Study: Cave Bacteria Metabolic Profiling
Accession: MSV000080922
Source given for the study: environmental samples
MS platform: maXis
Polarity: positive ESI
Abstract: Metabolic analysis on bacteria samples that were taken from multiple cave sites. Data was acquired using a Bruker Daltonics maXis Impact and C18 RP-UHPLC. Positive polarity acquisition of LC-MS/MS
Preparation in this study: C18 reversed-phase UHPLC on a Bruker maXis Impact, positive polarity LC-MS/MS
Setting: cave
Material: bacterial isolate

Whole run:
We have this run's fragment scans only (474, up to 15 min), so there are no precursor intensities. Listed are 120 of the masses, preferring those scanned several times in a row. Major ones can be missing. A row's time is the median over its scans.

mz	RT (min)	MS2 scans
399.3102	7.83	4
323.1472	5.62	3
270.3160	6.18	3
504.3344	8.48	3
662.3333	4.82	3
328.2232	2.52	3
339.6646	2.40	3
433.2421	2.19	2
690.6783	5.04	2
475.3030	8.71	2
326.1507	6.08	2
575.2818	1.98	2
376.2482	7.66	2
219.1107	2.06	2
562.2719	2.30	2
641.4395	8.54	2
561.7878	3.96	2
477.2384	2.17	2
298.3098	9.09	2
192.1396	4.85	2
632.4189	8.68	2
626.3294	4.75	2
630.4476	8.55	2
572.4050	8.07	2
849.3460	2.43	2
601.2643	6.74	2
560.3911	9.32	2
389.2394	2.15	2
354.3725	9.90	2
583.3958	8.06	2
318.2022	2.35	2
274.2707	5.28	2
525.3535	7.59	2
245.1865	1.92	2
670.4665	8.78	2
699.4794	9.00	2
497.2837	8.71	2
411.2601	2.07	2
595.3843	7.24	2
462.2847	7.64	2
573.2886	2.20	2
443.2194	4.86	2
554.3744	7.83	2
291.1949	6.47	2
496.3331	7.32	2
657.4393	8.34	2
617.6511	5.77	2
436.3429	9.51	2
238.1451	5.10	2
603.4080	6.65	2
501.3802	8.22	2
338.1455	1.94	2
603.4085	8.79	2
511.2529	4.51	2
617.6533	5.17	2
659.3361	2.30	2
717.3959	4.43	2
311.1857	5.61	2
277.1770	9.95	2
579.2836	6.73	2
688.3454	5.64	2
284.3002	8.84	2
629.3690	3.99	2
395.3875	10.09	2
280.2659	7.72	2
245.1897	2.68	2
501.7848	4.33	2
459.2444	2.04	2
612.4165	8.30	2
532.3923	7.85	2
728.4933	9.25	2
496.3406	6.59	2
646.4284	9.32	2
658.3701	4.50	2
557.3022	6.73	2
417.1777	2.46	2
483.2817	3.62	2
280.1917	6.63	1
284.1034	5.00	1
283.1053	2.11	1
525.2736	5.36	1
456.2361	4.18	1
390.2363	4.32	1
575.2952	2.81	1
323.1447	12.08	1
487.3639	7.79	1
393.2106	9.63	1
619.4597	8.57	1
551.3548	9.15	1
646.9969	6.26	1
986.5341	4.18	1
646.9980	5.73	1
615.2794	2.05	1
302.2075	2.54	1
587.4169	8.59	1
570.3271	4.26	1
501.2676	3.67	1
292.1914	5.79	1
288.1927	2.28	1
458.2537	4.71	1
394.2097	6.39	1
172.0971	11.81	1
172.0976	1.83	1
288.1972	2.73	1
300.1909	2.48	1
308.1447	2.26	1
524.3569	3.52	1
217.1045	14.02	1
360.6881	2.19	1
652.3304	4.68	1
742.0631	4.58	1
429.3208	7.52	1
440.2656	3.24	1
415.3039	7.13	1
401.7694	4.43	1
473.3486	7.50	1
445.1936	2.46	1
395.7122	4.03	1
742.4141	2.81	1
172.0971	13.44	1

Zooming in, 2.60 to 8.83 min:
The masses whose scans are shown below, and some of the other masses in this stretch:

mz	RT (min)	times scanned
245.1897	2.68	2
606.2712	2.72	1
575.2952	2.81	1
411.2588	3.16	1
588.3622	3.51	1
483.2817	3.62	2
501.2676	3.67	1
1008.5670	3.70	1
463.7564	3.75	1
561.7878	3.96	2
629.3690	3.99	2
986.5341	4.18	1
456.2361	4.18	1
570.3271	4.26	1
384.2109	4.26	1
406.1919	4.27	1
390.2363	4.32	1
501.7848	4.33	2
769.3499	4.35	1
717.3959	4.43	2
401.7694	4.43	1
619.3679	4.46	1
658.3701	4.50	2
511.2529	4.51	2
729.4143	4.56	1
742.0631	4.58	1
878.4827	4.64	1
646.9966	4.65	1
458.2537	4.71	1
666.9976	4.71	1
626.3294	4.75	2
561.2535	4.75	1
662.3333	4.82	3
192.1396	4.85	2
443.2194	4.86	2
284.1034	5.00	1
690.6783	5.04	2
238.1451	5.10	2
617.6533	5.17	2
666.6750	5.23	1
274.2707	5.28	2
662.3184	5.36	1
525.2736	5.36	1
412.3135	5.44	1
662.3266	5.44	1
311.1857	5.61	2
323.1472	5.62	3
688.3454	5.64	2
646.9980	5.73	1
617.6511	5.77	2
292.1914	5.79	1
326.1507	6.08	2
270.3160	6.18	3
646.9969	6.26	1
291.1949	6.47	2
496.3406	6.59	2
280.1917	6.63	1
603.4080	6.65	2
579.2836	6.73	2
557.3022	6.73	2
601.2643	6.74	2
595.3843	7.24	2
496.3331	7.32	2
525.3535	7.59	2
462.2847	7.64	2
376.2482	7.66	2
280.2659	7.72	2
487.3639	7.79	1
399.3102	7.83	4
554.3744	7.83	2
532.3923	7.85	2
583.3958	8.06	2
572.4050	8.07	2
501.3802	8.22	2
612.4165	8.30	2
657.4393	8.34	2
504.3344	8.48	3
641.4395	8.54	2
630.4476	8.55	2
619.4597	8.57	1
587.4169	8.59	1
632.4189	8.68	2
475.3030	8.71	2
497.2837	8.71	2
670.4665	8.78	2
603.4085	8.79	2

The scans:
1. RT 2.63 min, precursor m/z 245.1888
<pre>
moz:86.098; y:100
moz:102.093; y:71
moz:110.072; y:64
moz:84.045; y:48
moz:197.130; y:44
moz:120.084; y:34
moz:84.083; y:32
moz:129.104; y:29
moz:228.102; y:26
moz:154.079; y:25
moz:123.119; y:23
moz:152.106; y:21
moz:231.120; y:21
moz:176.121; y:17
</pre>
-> Tentative composition C12H25N2O3+. A better scan would help confirm this. Some main peaks are unassigned, so the spectrum may be mixed.

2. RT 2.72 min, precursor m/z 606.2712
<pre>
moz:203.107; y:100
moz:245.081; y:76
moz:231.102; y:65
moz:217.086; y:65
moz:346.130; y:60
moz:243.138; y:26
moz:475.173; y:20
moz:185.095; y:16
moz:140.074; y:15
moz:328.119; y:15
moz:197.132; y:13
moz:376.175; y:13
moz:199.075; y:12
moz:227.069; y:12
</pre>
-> Not annotated.

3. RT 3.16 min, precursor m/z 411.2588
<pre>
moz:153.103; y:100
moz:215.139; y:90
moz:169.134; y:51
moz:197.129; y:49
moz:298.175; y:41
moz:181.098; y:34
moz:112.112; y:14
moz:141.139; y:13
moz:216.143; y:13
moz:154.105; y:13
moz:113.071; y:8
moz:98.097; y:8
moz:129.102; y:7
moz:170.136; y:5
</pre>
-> C20H35N4O5+; most likely C20H34N4O5 as [M+H]+. No structure assigned.
Annotated peaks: 298.175 = C14H24N3O4+ | 215.139 = C10H19N2O3+ | 197.129 = C10H17N2O2+ | 181.098 = C9H13N2O2+ | 169.134 = C9H17N2O+ | 153.103 = C8H13N2O+ | 141.139 = C8H17N2+ | 129.102 = C6H13N2O+ | 113.071 = C5H9N2O+ | 112.112 = C7H14N+ | 98.097 = C6H12N+

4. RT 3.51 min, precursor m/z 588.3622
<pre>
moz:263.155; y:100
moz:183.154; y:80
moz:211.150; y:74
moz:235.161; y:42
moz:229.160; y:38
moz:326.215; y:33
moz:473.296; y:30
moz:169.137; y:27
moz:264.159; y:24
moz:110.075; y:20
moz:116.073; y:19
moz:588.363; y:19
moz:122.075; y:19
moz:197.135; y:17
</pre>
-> Tentative composition C27H50N5O9+. This ion alone may not settle the call.
Annotated peaks: 588.363 = precursor | 473.296 = C22H41N4O7+ | 326.215 = C14H32NO7+ | 263.155 = C18H19N2+ | 229.160 = C16H21O+ | 211.150 = C16H19+ | 197.135 = C15H17+

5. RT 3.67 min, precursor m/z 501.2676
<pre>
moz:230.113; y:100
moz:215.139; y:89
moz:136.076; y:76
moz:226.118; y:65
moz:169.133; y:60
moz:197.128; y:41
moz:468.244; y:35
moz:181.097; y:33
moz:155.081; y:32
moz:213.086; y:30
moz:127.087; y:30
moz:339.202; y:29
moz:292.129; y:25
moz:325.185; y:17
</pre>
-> Tentative composition C21H37N6O8+. This spectrum alone may not be enough to confirm it.
Annotated peaks: 230.113 = C9H16N3O4+ | 226.118 = C10H16N3O3+ | 215.139 = C10H19N2O3+ | 197.128 = C10H17N2O2+ | 181.097 = C9H13N2O2+ | 169.133 = C9H17N2O+ | 155.081 = C7H11N2O2+ | 136.076 = C8H10NO+ | 127.087 = C6H11N2O+

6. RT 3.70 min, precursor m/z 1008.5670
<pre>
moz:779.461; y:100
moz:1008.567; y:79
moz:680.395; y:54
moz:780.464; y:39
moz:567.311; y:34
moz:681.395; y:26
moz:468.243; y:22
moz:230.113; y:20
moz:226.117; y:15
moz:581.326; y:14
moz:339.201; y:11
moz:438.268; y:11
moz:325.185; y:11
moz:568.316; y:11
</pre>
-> Tentatively CCC(C)C(NC(=O)C(CCC(=O)O)NC(=O)C(CC(C)C)NC(=O)C(CCC(N)=O)NC(=O)C1CCCN1C(=O)C(N)C(C)C)C(=O)NC(C(=O)N1CCCC1C(=O)NC(CC(N)=O)C(=O)O)C(C)C or a related isomer (C46H77N11O14, [M+H]+).

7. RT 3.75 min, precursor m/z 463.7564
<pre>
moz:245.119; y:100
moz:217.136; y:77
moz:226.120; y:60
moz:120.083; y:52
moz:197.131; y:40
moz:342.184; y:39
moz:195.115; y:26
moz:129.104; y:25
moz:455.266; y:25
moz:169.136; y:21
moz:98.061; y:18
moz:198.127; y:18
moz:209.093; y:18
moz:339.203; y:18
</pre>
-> Small ions: 129.104 C6H13N2O+.

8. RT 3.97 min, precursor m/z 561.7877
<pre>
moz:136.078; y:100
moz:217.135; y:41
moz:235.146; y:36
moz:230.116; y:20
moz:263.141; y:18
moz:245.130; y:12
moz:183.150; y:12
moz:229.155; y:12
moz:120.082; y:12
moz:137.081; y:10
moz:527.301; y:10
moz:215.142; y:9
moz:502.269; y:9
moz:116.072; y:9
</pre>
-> Small ions: 116.072 C5H10NO2+.

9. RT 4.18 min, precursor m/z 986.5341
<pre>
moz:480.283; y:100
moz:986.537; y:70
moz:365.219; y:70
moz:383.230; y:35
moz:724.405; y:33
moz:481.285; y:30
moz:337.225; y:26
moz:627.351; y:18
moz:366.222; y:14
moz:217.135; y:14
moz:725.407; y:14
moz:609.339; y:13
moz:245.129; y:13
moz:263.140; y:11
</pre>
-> Tentatively CCC(C)C(NC(=O)C1CCCN1C(=O)CNC(=O)C1CCCN1C(=O)C(Cc1ccccc1)NC(=O)C1CCCN1C(=O)C(Cc1ccc(O)cc1)NC(=O)C(N)C(C)C)C(=O)N1CCCC1C(=O)O or a related isomer (C51H71N9O11, [M+H]+). Class: Carboxylic acids and derivatives.
Annotated peaks: 986.537 = precursor | 217.135 = C13H17N2O+

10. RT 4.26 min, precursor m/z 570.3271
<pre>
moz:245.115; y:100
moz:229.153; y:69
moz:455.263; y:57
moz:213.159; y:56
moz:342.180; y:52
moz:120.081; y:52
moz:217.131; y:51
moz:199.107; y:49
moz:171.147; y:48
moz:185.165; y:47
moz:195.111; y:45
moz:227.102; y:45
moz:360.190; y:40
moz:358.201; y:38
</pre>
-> C30H44N5O6+; most likely C30H43N5O6 as [M+H]+. No structure assigned. A better scan would help confirm this.
Annotated peaks: 455.263 = C25H35N4O4+ | 229.153 = C11H21N2O3+ | 227.102 = C10H15N2O4+ | 217.131 = C8H17N4O3+ | 199.107 = C9H15N2O3+ | 185.165 = C10H21N2O+ | 120.081 = C8H10N+

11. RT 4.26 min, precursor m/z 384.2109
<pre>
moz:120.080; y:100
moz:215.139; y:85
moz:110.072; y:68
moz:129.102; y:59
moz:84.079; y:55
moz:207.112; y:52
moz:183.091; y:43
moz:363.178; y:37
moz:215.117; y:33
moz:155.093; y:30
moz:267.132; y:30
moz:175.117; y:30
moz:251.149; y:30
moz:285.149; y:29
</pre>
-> Tentative composition C18H30N3O6+. This spectrum alone may not be enough to confirm it.
Annotated peaks: 267.132 = C13H19N2O4+ | 251.149 = C11H23O6+ | 215.139 = C10H19N2O3+ | 207.112 = C11H15N2O2+ | 183.091 = C12H11N2+ | 129.102 = C6H13N2O+ | 120.080 = C8H10N+ | 110.072 = C5H8N3+ | 84.079 = C5H10N+

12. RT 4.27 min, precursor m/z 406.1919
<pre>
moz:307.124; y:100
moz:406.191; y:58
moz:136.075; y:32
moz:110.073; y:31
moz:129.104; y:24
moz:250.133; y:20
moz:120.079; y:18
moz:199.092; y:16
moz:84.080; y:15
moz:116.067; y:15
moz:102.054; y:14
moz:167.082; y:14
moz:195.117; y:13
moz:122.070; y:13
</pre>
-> Small ions: 102.054 C4H8NO2+, 84.080 C5H10N+.

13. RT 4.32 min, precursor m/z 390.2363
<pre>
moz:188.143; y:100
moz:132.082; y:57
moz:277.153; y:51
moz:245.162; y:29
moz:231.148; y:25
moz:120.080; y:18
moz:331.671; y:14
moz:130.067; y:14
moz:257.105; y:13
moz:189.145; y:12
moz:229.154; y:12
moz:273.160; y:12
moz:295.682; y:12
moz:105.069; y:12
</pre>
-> Tentative composition C21H32N3O4+. A better scan would help confirm this.
Annotated peaks: 277.153 = C15H21N2O3+ | 273.160 = C16H21N2O2+ | 231.148 = C14H19N2O+ | 229.154 = C11H21N2O3+ | 188.143 = C13H18N+ | 132.082 = C9H10N+ | 120.080 = C8H10N+ | 105.069 = C8H9+

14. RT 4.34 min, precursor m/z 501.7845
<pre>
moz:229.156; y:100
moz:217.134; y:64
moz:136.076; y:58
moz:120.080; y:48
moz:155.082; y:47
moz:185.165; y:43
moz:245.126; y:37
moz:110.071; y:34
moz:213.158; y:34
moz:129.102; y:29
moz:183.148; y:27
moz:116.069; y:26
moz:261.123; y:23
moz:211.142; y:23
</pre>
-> Small ions: 116.069 C5H10NO2+.

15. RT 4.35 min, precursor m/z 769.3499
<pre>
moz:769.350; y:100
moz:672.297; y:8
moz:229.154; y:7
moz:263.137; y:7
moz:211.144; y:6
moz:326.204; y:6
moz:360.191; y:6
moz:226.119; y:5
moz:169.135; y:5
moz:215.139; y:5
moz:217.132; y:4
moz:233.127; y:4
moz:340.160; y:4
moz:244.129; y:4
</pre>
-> C39H50N6NaO9+; most likely C39H50N6O9 as [M+Na]+. No structure assigned. This ion alone may not settle the call.
Annotated peaks: 769.350 = precursor | 169.135 = C9H17N2O+

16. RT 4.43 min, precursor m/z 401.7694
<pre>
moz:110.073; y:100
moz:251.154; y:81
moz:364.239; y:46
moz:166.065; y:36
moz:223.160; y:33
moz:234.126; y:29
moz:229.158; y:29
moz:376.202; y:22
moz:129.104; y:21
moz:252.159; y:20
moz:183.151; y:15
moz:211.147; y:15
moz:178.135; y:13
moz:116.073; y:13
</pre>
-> Unknown.

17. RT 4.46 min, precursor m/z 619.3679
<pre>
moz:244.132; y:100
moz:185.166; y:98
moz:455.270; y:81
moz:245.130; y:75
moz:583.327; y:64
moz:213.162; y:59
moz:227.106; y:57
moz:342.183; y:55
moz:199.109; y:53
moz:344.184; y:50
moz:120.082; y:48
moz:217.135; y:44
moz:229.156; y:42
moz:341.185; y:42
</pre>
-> Unknown.

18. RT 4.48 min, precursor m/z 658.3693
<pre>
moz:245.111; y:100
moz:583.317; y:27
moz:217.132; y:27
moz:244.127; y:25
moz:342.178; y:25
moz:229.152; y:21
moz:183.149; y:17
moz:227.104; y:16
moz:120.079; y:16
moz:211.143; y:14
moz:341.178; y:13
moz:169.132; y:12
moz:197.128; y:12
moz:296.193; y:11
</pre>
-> Not annotated.

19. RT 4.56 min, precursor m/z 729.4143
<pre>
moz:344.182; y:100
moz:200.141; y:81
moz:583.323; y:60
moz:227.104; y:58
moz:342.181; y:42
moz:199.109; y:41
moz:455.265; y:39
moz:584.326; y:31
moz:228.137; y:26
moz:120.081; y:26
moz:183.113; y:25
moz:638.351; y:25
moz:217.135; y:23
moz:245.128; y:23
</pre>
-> Precursor loses C3H9NO2 to 638.351.

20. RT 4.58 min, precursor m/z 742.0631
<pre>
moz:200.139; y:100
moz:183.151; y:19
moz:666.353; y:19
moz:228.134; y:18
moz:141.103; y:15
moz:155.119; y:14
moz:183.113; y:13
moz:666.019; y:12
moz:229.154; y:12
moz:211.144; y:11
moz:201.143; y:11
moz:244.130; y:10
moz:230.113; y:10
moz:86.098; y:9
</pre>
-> Small ions: 86.098 C5H12N+.

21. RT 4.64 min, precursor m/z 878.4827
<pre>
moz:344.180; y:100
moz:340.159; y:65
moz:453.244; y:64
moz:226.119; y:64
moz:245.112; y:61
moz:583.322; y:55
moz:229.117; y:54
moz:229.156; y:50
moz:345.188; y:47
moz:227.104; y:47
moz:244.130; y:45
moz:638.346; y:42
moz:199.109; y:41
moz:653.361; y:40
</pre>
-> Unassigned.

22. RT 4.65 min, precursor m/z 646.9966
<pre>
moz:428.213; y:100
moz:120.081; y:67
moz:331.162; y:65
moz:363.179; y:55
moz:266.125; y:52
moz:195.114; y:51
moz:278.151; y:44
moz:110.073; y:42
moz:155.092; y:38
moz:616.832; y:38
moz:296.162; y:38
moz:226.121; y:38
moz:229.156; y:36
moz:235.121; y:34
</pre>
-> No confident match or formula.

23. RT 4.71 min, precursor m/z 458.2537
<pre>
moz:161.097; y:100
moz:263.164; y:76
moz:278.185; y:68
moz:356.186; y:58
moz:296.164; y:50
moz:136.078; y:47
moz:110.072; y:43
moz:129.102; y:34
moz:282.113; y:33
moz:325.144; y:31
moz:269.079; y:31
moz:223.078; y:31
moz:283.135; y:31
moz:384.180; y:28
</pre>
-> Tentative composition C26H36NO6+.
Possible structures for C26H35NO6 [M+H]+ (probability): CCN(CCOCCOC(=O)c1ccc(OC)c(OC)c1)C1CCc2cc(OC)ccc2C1 0.10 | other 0.90
Annotated peaks: 384.180 = C22H26NO5+ | 356.186 = C21H26NO4+ | 325.144 = C20H21O4+ | 296.164 = C19H22NO2+ | 283.135 = C18H19O3+ | 282.113 = C17H16NO3+ | 269.079 = C16H13O4+ | 263.164 = C16H23O3+ | 223.078 = C15H11O2+ | 161.097 = C11H13O+

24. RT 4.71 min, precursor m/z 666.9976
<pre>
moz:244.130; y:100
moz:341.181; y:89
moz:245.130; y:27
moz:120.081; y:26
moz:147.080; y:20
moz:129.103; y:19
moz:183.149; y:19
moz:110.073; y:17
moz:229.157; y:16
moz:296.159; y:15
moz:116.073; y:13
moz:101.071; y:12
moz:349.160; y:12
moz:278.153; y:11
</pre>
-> Small ions: 116.073 C5H10NO2+, 101.071 C4H9N2O+.

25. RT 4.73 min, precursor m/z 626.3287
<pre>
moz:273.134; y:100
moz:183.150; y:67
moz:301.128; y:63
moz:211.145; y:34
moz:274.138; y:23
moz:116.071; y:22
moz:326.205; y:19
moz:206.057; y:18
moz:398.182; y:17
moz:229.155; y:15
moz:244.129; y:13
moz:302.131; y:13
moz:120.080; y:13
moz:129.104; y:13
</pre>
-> C31H44N7O7+; most likely C31H43N7O7 as [M+H]+. No structure assigned.
Annotated peaks: 229.155 = C11H21N2O3+ | 211.145 = C11H19N2O2+ | 206.057 = C9H8N3O3+ | 183.150 = C10H19N2O+ | 129.104 = C6H13N2O+ | 120.080 = C8H10N+ | 116.071 = C5H10NO2+

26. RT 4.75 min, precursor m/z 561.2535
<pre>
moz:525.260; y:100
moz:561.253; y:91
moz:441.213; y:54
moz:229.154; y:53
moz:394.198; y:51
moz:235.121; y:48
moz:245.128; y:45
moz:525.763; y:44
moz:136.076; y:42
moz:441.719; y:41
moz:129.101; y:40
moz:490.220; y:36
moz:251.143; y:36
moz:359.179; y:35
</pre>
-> No confident match or formula.

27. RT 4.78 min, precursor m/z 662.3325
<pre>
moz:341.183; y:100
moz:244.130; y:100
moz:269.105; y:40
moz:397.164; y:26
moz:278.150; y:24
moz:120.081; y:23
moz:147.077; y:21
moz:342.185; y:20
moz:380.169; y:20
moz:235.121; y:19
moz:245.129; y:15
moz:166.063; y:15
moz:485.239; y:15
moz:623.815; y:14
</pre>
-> Unassigned.

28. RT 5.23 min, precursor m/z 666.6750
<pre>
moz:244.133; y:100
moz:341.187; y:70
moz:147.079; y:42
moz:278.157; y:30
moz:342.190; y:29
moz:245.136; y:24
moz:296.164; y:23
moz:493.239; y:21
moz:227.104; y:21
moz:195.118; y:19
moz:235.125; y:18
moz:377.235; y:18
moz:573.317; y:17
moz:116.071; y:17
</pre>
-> Small ions: 116.071 C5H10NO2+. Ranked ion formulas (unconfirmed): C43H88NO3+ 0.61. If right, neutral C43H87NO3, [M+H]+.

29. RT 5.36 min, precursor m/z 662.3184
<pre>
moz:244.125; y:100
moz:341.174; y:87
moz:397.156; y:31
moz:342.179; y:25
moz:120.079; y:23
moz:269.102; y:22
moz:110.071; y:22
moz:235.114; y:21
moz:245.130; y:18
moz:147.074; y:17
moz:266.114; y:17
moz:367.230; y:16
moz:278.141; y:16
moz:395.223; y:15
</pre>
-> No annotation.

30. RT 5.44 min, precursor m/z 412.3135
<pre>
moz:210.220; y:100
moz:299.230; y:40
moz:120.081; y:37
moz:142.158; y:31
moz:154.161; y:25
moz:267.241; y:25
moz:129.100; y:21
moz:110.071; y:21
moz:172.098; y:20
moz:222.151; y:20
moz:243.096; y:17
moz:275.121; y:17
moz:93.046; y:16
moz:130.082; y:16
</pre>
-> Small ions: 142.158 C9H20N+.

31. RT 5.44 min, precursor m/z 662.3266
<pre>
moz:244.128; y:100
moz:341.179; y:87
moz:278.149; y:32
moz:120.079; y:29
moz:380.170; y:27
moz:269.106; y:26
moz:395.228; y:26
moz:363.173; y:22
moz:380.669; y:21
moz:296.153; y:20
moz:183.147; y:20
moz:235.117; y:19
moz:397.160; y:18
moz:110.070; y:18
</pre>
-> Unknown.

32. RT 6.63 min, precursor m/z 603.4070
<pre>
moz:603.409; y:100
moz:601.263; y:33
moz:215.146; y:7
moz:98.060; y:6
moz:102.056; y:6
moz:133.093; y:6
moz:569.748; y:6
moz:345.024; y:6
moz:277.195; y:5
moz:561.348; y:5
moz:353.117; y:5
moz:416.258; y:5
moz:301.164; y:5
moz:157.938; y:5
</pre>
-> Small ions: 102.056 C4H8NO2+.

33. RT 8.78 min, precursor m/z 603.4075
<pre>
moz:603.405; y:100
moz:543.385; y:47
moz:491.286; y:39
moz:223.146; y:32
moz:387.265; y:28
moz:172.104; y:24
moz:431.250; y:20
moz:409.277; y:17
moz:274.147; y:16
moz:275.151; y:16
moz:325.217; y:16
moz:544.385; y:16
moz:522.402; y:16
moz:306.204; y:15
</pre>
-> Precursor loses C2H4O2 to 543.385.

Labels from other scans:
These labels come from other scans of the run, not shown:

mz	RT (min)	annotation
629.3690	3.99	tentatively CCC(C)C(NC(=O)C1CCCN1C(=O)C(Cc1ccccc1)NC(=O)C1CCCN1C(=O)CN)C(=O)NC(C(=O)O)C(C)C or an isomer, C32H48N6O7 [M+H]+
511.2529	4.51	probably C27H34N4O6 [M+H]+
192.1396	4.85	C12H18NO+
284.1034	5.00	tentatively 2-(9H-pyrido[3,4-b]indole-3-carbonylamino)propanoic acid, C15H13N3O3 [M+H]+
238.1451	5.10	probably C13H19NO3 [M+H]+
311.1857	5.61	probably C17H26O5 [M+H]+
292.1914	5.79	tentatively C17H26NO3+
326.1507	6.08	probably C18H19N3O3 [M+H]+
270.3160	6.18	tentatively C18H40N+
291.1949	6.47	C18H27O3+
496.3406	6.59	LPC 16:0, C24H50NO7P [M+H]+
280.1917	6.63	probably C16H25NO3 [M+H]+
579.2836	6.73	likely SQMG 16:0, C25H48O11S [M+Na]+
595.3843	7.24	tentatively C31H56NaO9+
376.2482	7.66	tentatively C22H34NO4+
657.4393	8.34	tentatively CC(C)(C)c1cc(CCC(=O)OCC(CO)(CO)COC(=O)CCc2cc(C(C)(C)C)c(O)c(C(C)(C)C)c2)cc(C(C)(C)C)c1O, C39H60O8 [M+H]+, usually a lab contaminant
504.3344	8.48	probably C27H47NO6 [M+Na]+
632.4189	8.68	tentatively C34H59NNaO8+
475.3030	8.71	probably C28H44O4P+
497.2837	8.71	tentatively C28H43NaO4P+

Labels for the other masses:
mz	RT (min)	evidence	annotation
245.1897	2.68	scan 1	tentatively C12H25N2O3+ (the spectrum may be mixed)
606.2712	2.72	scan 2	unknown
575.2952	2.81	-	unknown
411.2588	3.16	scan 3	probably C20H34N4O5 [M+H]+
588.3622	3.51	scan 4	tentatively C27H50N5O9+
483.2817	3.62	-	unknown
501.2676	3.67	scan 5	tentatively C21H37N6O8+
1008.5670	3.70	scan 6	tentatively CCC(C)C(NC(=O)C(CCC(=O)O)NC(=O)C(CC(C)C)NC(=O)C(CCC(N)=O)NC(=O)C1CCCN1C(=O)C(N)C(C)C)C(=O)NC(C(=O)N1CCCC1C(=O)NC(CC(N)=O)C(=O)O)C(C)C or an isomer, C46H77N11O14 [M+H]+
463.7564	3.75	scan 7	unknown
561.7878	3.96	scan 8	unknown
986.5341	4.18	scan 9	tentatively CCC(C)C(NC(=O)C1CCCN1C(=O)CNC(=O)C1CCCN1C(=O)C(Cc1ccccc1)NC(=O)C1CCCN1C(=O)C(Cc1ccc(O)cc1)NC(=O)C(N)C(C)C)C(=O)N1CCCC1C(=O)O or an isomer, C51H71N9O11 [M+H]+
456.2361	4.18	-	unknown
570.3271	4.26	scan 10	probably C30H43N5O6 [M+H]+
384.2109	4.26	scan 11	tentatively C18H30N3O6+
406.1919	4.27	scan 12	unknown
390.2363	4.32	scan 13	tentatively C21H32N3O4+
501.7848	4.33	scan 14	unknown
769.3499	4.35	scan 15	probably C39H50N6O9 [M+Na]+
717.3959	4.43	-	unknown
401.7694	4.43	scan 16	unknown
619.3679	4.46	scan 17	unknown
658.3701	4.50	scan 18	unknown
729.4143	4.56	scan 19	unknown
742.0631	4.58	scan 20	unknown
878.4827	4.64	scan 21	unknown
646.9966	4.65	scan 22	unknown
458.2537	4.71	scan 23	tentatively C26H36NO6+
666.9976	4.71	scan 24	unknown
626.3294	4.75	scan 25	probably C31H43N7O7 [M+H]+
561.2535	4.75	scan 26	unknown
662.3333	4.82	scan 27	unknown
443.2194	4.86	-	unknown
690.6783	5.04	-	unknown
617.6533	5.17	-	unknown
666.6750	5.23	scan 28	unknown
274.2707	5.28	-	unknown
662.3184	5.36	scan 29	unknown
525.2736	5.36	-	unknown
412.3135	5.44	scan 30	unknown
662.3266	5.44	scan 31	unknown
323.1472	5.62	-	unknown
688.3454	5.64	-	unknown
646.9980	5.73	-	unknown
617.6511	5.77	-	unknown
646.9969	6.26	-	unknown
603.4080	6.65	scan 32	unknown
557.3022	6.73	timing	probably [M+H]+ of the molecule that gives 579.2836 (likely SQMG 16:0)
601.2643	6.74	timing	probably [M+2Na-H]+ of the molecule that gives 579.2836 (likely SQMG 16:0)
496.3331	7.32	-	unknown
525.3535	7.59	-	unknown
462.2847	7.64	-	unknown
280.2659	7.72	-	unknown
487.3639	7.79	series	probably an ethoxylated polymer, one of a series with steps of C2H4O
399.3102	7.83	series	probably an ethoxylated polymer, one of a series with steps of C2H4O
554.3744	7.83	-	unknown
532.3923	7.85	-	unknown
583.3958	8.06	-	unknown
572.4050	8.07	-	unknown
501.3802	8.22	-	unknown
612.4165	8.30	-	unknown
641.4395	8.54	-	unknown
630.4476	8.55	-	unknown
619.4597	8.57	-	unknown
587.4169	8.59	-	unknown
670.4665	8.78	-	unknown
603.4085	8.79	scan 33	unknown

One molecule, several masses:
- At 6.73 min, 3 masses probably come from one molecule, likely SQMG 16:0 (C25H48O11S): 579.2836 [M+Na]+, 557.3022 [M+H]+ and 601.2643 [M+2Na-H]+.